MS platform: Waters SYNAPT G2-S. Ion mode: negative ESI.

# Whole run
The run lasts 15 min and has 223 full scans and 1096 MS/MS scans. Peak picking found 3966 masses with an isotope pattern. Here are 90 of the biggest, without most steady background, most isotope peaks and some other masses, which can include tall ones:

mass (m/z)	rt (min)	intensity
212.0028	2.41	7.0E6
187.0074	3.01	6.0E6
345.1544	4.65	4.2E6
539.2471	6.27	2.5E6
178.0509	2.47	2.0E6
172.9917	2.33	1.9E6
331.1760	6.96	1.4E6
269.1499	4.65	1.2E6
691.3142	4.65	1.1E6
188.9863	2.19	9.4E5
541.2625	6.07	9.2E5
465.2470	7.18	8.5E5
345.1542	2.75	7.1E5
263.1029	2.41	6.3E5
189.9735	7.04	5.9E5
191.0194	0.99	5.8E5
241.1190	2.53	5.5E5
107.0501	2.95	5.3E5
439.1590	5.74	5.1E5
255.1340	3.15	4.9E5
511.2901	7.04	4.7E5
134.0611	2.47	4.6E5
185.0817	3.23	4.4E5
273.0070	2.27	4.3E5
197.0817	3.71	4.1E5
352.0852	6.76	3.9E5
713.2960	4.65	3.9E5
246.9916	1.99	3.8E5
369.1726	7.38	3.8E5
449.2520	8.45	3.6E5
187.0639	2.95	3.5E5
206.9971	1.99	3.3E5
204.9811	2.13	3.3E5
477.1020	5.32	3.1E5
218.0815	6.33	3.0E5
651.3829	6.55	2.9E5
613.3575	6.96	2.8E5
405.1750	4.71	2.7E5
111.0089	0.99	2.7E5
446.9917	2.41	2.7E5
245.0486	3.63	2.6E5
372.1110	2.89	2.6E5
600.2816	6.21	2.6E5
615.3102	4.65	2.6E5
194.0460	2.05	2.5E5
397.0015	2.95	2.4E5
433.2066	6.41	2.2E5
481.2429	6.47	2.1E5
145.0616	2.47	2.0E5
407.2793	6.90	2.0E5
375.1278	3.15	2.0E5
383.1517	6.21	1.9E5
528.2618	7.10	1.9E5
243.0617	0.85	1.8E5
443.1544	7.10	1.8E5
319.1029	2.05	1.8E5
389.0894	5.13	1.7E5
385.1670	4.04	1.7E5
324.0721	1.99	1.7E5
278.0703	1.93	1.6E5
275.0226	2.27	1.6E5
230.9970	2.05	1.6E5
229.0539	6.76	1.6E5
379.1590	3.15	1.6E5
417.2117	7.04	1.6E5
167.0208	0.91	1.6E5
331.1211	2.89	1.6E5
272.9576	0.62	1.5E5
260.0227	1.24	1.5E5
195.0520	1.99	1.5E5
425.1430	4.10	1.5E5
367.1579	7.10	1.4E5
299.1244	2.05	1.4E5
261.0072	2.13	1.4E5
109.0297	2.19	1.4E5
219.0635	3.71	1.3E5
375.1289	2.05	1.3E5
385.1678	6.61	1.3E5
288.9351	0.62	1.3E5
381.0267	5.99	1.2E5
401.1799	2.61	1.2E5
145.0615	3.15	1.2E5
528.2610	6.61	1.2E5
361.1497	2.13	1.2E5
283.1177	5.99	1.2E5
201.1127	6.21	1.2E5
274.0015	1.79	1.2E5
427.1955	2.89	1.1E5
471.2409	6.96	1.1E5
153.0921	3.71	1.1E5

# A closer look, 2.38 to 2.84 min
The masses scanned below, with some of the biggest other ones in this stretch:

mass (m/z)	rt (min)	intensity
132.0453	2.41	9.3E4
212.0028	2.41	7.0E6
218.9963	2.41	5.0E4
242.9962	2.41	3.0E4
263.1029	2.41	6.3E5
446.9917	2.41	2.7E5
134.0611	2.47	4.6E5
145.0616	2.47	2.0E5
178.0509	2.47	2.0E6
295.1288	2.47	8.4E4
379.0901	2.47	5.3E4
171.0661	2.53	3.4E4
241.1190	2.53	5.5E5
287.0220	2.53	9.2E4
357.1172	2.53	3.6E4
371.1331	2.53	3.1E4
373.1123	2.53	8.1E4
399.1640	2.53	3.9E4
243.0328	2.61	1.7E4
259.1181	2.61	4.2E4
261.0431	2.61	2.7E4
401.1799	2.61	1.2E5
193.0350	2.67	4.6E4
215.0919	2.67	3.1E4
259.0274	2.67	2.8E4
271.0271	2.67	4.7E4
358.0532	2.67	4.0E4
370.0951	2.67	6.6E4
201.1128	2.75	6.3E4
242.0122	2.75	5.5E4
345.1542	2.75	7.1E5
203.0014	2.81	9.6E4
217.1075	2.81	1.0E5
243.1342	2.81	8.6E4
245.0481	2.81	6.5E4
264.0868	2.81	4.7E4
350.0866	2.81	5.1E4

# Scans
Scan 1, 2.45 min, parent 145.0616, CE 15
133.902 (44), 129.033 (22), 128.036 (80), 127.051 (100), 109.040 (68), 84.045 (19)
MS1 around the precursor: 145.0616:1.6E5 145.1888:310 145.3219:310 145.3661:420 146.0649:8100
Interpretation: Ion C5H9N2O3-, likely [M-H]- of C5H10N2O3; structure open. This scan alone may not settle the call.

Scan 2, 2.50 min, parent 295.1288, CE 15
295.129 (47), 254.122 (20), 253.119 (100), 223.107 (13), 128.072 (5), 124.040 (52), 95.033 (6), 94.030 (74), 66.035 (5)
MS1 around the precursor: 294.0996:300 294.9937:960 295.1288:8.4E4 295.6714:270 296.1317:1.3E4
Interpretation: Fragments: 253.119 C12H17N2O4-, 124.040 C6H6NO2-, 94.030 C5H4NO-. Ion C14H19N2O5-, likely [M-H]- of C14H20N2O5; structure open.
Ranked candidates for C14H20N2O5 [M-H]-:
- CC(=O)NC(CCCCn1c(C=O)ccc1CO)C(=O)O (in silico), p=19%
- not listed, p=81%

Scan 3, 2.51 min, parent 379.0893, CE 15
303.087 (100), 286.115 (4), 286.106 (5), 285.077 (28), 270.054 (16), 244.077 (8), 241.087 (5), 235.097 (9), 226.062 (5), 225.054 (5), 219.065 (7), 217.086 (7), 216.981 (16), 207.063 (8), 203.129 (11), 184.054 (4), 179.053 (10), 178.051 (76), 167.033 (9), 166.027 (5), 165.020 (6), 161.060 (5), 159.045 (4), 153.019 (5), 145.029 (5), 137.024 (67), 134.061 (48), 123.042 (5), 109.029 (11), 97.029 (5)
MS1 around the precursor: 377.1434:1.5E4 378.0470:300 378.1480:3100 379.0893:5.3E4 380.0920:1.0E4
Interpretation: Ion C18H14F3N2O4-, likely [M-H]- of C18H15F3N2O4; structure open. This scan alone may not settle the call.

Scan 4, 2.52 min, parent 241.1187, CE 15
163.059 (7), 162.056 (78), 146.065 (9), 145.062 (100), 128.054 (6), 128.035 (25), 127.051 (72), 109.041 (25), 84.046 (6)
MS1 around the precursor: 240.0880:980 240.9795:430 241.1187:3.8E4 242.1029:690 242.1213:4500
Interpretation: Fragment formulas: 162.056 C9H8NO2-, 145.062 C5H9N2O3-, 127.051 C5H7N2O2-. Ion C11H17N2O4-, likely [M-H]- of C11H18N2O4; structure open.
Ranked candidates for C11H18N2O4 [M-H]-:
- CCC=CCC(=O)NC(CCC(N)=O)C(=O)O (in silico), p=12%
- not listed, p=88%

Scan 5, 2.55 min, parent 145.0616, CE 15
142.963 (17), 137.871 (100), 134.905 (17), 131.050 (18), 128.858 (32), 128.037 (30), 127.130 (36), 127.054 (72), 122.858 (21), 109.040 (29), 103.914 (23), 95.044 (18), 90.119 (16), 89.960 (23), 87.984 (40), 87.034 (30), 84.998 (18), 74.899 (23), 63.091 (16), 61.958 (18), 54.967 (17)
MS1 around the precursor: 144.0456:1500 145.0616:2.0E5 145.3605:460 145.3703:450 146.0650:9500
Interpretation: Appears at about the same time as scan 4, which has this ion among its fragments, so it may be a piece broken off in the ion source. Going by this scan only: Ion C5H9N2O3-, likely [M-H]- of C5H10N2O3; structure open. Some main peaks are unassigned, so the spectrum may be mixed.

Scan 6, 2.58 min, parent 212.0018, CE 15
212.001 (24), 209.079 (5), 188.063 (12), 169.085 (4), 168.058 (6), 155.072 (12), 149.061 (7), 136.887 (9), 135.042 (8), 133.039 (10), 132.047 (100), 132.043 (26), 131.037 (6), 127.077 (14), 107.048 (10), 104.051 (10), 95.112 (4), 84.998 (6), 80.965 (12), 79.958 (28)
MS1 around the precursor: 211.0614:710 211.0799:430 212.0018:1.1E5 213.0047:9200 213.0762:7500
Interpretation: Tentative composition C8H6NO4S-. Some main peaks are unassigned, so the spectrum may be mixed.

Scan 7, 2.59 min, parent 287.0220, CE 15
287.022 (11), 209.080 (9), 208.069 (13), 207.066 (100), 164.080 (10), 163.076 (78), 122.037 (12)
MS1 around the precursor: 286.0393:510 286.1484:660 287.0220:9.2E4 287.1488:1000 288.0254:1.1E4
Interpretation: Fragments: 207.066 C11H11O4-, 163.076 C10H11O2-. Ion C11H11O7S-, likely [M-H]- of C11H12O7S; structure open.
Ranked candidates for C11H12O7S [M-H]-:
- O=C1CCC(Cc2ccc(O)c(OS(=O)(=O)O)c2)O1, p=6%
- O=C1CCC(Cc2ccc(OS(=O)(=O)O)c(O)c2)O1, p=5%
- not listed, p=89%

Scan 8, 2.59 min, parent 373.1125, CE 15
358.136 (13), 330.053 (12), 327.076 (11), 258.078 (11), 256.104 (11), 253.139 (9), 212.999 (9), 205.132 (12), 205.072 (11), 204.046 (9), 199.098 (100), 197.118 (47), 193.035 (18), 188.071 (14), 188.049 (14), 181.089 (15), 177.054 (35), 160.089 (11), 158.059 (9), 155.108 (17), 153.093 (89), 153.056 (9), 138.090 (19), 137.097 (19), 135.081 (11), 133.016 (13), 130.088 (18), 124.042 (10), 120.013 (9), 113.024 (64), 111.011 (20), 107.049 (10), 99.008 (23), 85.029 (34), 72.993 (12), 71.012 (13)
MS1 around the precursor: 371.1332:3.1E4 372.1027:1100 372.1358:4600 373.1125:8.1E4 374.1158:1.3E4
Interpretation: Tentative composition C16H21O10-. This scan alone may not settle the call.

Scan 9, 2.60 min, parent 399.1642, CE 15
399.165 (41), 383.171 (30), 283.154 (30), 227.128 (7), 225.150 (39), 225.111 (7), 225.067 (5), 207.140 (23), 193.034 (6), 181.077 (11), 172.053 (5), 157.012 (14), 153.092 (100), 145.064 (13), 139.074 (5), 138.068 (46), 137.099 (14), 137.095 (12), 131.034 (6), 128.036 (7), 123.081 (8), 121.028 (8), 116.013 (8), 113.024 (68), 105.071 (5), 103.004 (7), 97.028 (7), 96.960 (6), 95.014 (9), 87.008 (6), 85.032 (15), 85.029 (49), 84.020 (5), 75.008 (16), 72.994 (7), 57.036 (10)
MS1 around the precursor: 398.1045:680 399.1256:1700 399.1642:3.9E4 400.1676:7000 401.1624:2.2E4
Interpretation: No annotation.

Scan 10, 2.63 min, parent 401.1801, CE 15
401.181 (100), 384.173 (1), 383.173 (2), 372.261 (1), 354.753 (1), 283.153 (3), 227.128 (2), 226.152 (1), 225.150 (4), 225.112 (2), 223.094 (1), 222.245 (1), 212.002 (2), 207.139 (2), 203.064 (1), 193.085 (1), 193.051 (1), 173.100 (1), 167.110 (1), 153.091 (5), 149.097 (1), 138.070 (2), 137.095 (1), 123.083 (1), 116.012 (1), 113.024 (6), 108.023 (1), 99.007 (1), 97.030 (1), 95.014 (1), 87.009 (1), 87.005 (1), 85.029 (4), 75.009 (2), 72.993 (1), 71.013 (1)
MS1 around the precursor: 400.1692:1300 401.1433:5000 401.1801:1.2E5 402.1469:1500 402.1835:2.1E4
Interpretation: Fragment formulas: 225.150 C13H21O3-, 153.091 C9H13O2-, 113.024 C5H5O3-, 85.029 C4H5O2-. Tentative composition C19H29O9-.

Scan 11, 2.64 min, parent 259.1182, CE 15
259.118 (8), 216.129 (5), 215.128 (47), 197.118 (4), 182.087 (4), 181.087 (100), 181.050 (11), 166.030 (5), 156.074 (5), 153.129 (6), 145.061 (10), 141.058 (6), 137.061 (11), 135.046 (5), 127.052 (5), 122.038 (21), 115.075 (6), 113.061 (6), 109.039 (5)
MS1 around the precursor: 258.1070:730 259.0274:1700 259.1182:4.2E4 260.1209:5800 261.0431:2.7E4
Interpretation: Fragments: 215.128 C11H19O4-, 181.087 C10H13O3-, 181.050 C9H9O4-, 137.061 C8H9O2-. Tentative composition C12H19O6-.

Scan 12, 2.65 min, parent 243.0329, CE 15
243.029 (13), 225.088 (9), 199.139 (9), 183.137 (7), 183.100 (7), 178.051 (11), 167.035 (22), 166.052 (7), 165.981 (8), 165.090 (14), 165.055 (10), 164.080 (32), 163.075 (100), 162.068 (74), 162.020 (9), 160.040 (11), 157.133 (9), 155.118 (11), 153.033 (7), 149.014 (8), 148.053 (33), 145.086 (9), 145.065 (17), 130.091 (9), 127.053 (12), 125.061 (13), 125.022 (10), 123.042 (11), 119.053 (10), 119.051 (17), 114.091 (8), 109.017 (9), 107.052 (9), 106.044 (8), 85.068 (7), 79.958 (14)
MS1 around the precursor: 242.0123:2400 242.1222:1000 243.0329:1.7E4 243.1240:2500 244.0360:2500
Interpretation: Tentative composition C10H11O5S-. This ion alone may not settle the call.

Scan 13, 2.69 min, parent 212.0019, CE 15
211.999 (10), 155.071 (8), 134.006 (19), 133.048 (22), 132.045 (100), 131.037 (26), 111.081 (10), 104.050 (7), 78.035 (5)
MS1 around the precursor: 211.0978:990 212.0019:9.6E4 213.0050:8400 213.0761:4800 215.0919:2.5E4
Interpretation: Ion C8H6NO4S-, likely [M-H]- of C8H7NO4S; structure open. This scan alone may not settle the call.

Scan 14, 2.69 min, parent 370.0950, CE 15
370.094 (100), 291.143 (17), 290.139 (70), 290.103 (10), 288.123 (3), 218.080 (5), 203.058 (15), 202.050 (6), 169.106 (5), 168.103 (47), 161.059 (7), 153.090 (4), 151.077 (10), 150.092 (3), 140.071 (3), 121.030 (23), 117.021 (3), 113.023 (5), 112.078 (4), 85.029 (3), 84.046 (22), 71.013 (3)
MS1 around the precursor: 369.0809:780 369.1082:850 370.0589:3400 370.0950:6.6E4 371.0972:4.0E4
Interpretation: Losses from the precursor: SO3 to 290.139.

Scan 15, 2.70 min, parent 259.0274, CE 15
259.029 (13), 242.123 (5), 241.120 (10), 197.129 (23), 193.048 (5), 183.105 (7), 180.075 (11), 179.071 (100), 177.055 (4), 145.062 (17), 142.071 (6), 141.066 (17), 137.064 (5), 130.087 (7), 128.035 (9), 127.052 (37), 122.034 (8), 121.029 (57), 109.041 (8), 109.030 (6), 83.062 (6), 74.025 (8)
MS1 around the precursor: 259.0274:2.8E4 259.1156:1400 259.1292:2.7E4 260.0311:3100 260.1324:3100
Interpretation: Tentative composition C10H11O6S-. This scan alone may not settle the call. The spectrum may be mixed.

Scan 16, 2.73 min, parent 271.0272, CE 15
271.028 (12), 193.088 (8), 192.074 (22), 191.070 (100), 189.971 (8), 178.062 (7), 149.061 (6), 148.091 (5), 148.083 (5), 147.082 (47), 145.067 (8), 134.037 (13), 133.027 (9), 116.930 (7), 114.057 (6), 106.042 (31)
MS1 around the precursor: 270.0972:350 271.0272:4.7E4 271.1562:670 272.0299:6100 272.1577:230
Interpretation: Tentative composition C11H11O6S-. This scan alone may not settle the call.

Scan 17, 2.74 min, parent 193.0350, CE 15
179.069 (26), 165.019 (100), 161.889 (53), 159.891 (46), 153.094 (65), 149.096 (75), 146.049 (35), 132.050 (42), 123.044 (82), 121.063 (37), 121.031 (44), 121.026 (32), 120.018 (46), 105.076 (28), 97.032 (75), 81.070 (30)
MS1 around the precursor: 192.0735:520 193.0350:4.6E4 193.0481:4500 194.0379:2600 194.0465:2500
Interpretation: Tentative composition C6H9O7-. This scan alone may not settle the call. Some main peaks are unassigned, so the spectrum may be mixed.

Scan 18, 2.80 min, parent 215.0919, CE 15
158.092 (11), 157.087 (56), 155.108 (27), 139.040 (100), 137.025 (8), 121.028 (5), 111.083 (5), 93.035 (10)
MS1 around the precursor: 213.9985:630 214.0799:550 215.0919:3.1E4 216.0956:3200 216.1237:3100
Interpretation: Fragment formulas: 157.087 C8H13O3-, 139.040 C7H7O3-, 137.025 C7H5O3-, 93.035 C6H5O-. Tentative composition C10H15O5-.

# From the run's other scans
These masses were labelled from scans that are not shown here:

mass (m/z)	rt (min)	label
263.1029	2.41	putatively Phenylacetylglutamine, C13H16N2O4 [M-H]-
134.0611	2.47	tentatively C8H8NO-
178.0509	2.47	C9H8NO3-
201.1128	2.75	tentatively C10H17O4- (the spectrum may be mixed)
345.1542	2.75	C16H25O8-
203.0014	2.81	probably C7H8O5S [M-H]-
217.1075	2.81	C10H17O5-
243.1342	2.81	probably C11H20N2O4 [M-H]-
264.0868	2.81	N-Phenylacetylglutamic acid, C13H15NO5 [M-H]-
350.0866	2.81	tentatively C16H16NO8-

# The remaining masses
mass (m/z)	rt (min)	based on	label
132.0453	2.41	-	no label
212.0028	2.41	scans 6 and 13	probably C8H7NO4S [M-H]-
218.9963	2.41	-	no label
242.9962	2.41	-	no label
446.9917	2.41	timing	probably [2M+Na-2H]- of the molecule that gives 212.0028 (C8H7NO4S)
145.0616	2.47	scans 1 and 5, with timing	C5H9N2O3-, probably an in-source fragment of the molecule that gives 241.1190 (C11H18N2O4)
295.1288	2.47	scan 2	probably C14H20N2O5 [M-H]-
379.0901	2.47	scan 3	probably C18H15F3N2O4 [M-H]-
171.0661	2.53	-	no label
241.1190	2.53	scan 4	probably C11H18N2O4 [M-H]-
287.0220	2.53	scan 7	probably C11H12O7S [M-H]-
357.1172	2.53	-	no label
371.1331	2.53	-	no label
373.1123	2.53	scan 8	tentatively C16H21O10-
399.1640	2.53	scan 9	no label
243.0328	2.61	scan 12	tentatively C10H11O5S-
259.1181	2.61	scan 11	tentatively C12H19O6-
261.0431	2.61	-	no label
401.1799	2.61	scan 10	tentatively C19H29O9-
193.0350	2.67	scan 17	tentatively C6H9O7- (the spectrum may be mixed)
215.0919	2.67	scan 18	tentatively C10H15O5-
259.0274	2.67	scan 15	tentatively C10H11O6S- (the spectrum may be mixed)
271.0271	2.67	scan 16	tentatively C11H11O6S-
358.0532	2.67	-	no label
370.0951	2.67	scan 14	no label
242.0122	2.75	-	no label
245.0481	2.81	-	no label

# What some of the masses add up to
- At 2.41 min, 2 masses probably come from one molecule, C8H7NO4S: 212.0028 [M-H]- and 446.9917 [2M+Na-2H]-.
- At 2.53 min, 2 masses probably come from one molecule, C11H18N2O4: 241.1190 [M-H]- and 145.0616 fragment.